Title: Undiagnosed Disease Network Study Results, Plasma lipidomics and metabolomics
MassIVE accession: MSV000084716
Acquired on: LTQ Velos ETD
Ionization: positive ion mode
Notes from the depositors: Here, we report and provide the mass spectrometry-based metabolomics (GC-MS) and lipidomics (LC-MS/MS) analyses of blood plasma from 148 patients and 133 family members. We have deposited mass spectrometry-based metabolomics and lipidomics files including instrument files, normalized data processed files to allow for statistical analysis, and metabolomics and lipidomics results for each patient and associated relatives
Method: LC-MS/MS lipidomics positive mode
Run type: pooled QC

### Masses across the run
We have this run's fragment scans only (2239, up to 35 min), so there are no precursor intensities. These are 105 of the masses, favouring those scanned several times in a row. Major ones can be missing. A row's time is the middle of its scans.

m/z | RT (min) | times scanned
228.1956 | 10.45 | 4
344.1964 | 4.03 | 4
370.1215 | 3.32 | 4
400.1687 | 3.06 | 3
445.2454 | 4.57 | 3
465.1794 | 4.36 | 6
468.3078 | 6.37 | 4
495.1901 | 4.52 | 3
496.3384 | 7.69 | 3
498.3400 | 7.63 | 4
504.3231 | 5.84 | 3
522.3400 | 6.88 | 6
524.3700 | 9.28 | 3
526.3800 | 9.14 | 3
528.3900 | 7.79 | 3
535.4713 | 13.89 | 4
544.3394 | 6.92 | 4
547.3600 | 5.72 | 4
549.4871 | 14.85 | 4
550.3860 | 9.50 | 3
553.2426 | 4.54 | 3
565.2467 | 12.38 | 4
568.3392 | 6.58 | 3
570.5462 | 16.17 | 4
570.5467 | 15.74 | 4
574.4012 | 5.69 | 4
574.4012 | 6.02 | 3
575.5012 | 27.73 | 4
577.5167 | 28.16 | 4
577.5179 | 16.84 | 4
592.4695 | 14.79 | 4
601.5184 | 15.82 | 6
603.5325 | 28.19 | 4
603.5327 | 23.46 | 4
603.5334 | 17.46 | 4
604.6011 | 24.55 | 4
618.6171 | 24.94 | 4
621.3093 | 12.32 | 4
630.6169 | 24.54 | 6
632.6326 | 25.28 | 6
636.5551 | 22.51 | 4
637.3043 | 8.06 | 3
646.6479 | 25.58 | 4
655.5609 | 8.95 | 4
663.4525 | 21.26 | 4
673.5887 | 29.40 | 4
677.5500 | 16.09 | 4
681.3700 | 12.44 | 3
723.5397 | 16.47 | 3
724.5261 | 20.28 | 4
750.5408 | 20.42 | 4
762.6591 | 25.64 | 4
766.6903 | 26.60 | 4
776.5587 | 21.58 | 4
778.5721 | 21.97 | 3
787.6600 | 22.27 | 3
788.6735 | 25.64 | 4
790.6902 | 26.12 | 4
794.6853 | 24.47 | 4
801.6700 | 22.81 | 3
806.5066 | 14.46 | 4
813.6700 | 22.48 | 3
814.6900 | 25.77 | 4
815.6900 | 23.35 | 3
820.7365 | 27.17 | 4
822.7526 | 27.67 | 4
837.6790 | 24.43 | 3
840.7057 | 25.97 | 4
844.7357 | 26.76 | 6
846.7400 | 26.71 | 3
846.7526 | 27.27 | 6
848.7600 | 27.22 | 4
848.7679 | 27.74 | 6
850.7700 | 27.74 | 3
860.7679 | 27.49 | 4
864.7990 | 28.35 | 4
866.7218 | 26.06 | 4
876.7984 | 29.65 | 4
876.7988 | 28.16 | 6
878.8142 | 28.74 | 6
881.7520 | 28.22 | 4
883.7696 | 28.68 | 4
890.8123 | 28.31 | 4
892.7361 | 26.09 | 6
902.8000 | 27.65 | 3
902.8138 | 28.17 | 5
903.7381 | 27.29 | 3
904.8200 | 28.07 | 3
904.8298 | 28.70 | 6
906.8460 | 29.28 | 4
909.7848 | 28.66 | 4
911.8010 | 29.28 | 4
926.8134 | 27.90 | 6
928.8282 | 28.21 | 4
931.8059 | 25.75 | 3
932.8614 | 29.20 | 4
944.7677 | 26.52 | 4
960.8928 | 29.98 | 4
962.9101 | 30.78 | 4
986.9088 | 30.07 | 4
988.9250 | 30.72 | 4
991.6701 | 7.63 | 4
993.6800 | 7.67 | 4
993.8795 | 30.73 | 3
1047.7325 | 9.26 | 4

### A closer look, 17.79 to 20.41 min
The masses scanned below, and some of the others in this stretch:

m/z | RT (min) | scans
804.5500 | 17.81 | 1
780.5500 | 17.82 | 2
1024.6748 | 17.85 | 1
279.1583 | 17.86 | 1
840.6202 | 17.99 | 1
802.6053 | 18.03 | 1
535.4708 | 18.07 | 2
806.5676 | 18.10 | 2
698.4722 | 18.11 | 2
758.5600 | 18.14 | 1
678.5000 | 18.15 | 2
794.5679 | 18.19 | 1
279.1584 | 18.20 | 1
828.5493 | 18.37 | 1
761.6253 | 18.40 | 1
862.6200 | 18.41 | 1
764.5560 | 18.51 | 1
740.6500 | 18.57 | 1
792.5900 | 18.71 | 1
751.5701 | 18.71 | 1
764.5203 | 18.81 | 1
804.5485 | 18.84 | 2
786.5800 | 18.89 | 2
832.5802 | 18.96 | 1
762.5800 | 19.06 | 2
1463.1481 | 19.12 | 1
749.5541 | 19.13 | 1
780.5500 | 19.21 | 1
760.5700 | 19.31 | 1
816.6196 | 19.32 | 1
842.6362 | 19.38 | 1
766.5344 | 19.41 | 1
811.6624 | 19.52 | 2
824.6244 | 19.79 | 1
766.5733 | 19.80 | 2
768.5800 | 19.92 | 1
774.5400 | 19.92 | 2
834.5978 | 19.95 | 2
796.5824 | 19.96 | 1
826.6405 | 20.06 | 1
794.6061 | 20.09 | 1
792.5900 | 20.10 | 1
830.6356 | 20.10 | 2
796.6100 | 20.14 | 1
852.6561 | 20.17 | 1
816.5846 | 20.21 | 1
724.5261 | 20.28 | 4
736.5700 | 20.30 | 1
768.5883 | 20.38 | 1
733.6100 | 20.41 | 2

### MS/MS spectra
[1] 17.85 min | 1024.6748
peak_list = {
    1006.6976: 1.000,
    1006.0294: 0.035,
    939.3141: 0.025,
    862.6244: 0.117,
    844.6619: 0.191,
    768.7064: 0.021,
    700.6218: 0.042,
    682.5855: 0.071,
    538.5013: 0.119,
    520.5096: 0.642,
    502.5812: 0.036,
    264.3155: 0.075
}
Ion formula probably C52H98NO18+. A better scan would help confirm this. Some main peaks are unassigned, so the spectrum may be mixed.

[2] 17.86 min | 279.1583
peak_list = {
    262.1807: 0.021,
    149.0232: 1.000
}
Ion C16H23O4+, likely [M+H]+ of C16H22O4; structure open. Class: Benzene and substituted derivatives.
Structure candidates for C16H22O4 [M+H]+, most likely first:
27% Dibutyl phthalate, CCCCOC(=O)c1ccccc1C(=O)OCCCC
8% Diisobutyl phthalate, CC(C)COC(=O)c1ccccc1C(=O)OCC(C)C
7% Octyl hydrogen phthalate, CCCCCCCCOC(=O)c1ccccc1C(=O)O
58% not listed
Assigned peaks:
149.0232 = C8H5O3+

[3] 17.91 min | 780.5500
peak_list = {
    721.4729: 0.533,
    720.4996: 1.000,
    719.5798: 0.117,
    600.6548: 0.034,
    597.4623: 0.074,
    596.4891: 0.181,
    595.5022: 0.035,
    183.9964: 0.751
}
Ion formula probably C44H79NO8P+. A better scan would help confirm this.

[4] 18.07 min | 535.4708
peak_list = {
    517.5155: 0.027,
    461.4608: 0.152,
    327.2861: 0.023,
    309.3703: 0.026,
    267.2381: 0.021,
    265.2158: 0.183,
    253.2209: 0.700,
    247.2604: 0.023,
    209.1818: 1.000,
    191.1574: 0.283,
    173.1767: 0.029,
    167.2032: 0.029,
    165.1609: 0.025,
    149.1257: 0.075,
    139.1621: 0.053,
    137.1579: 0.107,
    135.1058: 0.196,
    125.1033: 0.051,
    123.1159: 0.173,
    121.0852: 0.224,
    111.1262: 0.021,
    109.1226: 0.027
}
Ion formula C34H63O4+; adduct and structure open. A better scan would help confirm this. Some main peaks are unassigned, so the spectrum may be mixed.

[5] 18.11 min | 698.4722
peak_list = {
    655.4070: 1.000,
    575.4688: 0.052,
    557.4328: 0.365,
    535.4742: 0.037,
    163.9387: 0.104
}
Ion formula C36H70NNaO8P+; adduct and structure open. A better scan would help confirm this. Some main peaks are unassigned, so the spectrum may be mixed.

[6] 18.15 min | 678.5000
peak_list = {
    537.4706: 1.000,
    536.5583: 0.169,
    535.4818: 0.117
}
Likely inorganic or metal-containing ion. A better scan would help confirm this.

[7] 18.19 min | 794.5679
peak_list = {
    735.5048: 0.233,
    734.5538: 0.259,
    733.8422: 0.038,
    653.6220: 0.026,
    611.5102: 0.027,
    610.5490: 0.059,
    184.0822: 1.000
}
Ion formula probably C45H81NO8P+. A better scan would help confirm this.

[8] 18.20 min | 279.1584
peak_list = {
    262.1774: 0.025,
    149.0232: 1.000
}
Ion C16H23O4+, likely [M+H]+ of C16H22O4; structure open. Class: Benzene and substituted derivatives.
Structure candidates for C16H22O4 [M+H]+, most likely first:
27% Dibutyl phthalate, CCCCOC(=O)c1ccccc1C(=O)OCCCC
8% Diisobutyl phthalate, CC(C)COC(=O)c1ccccc1C(=O)OCC(C)C
7% Octyl hydrogen phthalate, CCCCCCCCOC(=O)c1ccccc1C(=O)O
58% not listed
Assigned peaks:
149.0232 = C8H5O3+

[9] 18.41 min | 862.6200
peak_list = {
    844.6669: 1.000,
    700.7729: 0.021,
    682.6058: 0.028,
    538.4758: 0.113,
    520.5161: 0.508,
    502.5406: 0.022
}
Ion formula probably C46H88NO13+. A better scan would help confirm this. Some main peaks are unassigned, so the spectrum may be mixed.

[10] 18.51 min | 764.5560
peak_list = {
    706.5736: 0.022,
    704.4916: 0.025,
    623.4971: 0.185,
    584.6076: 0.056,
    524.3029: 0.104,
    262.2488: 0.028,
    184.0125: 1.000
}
Ion formula probably C44H79NO7P+. A better scan would help confirm this.

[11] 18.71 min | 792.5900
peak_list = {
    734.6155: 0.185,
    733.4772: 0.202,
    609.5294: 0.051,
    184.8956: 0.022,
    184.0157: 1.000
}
Ion formula probably C46H83NO7P+. Class: Glycerophospholipids.
Assigned peaks:
184.0157 = C7H7NO3P+

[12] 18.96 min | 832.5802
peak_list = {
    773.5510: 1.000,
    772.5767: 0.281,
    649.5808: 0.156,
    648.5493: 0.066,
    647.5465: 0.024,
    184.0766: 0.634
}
Ion formula probably C48H83NO8P+.

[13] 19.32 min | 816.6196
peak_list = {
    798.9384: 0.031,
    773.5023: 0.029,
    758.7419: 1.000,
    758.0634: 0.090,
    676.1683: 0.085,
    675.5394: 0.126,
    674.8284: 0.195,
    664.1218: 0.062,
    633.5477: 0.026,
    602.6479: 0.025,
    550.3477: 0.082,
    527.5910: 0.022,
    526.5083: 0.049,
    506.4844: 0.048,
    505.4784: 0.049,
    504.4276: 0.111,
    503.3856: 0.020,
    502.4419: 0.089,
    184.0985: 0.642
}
Ion formula probably C44H87N3O8P+. Another ion of the same compound would help confirm this. Some main peaks are unassigned, so the spectrum may be mixed.

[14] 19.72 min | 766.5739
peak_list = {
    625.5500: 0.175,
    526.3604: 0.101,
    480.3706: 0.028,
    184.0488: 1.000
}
Ion formula probably C44H81NO7P+.

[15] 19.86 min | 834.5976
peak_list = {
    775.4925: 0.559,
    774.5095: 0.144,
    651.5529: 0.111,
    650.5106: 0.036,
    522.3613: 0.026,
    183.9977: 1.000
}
Ion formula probably C48H85NO8P+. A better scan would help confirm this. Some main peaks are unassigned, so the spectrum may be mixed.

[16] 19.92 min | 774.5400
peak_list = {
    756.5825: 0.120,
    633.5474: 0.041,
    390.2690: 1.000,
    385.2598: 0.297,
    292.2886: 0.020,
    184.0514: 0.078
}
Ion formula probably C45H77NO7P+. Class: Glycerophospholipids. A better scan would help confirm this.

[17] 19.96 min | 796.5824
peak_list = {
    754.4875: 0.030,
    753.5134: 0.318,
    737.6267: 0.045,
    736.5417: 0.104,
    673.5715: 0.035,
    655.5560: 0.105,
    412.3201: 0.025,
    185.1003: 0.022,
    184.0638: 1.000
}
Ion formula probably C45H83NO8P+. Class: Glycerophospholipids.
Assigned peaks:
736.5417 = C43H77O7P+•

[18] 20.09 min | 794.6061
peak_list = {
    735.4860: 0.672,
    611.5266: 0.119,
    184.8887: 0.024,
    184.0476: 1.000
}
Ion formula probably C46H85NO7P+. A better scan would help confirm this. Some main peaks are unassigned, so the spectrum may be mixed.

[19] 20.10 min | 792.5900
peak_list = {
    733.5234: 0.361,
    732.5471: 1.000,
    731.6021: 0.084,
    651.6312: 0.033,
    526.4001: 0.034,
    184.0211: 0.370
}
A weak lead: PC 38:4, C46H84NO8P, [M+H-H2O]+. A better scan would help confirm this.
Assigned peaks:
732.5471 = C44H77O6P+•

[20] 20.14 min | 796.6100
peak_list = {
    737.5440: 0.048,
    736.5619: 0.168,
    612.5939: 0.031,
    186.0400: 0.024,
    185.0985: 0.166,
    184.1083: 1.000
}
A weak lead: PC O-38:5, C46H84NO7P, [M+H]+. What was isolated is the M+2 isotope of that ion.

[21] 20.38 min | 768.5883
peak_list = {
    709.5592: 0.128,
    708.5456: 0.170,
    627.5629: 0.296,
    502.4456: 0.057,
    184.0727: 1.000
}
Ion formula C44H83NO7P+; adduct and structure open. Class: Glycerophospholipids.
Assigned peaks:
708.5456 = C42H77O6P+•
184.0727 = C5H15NO4P+

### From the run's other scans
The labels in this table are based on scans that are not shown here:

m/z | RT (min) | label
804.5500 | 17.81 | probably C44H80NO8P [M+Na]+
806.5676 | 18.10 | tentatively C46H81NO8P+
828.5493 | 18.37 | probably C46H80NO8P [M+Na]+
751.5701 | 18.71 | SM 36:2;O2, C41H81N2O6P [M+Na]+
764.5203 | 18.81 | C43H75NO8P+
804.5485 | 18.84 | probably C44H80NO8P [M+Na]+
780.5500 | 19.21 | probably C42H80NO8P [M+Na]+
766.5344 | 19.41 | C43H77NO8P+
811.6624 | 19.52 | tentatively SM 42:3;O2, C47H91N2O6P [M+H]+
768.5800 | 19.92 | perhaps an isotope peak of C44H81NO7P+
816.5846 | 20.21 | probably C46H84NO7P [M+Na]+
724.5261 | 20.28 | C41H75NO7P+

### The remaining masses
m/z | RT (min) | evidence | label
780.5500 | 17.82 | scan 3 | tentatively C44H79NO8P+
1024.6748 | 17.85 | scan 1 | tentatively C52H98NO18+ (the spectrum may be mixed)
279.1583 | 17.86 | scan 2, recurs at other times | probably C16H22O4 [M+H]+ (perhaps background, or a peak's tail)
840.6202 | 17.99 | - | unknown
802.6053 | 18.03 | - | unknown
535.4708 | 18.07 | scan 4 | probably C34H63O4+ (the spectrum may be mixed)
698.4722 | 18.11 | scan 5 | probably C36H70NNaO8P+ (the spectrum may be mixed)
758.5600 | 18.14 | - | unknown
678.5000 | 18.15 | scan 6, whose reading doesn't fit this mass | unknown
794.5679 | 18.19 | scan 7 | tentatively C45H81NO8P+
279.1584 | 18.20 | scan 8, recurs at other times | probably C16H22O4 [M+H]+ (perhaps background, or a peak's tail)
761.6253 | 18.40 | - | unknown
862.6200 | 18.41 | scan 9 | tentatively C46H88NO13+ (the spectrum may be mixed)
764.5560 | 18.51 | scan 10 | tentatively C44H79NO7P+
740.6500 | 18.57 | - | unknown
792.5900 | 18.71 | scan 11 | tentatively C46H83NO7P+
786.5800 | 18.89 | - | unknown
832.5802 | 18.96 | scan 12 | tentatively C48H83NO8P+
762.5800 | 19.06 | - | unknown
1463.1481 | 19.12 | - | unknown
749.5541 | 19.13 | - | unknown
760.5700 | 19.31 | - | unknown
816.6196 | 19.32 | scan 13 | tentatively C44H87N3O8P+ (the spectrum may be mixed)
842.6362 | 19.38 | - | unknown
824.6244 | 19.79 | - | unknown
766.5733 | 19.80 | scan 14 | tentatively C44H81NO7P+
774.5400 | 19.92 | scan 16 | tentatively C45H77NO7P+
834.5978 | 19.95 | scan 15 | tentatively C48H85NO8P+ (the spectrum may be mixed)
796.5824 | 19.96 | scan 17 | tentatively C45H83NO8P+
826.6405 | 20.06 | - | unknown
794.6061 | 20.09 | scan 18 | tentatively C46H85NO7P+ (the spectrum may be mixed)
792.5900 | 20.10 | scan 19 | tentatively PC 38:4, C46H84NO8P [M+H-H2O]+
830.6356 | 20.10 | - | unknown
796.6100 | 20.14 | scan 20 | perhaps an isotope peak of C46H85NO7P+
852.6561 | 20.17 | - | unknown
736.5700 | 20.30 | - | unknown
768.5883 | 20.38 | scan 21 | C44H83NO7P+
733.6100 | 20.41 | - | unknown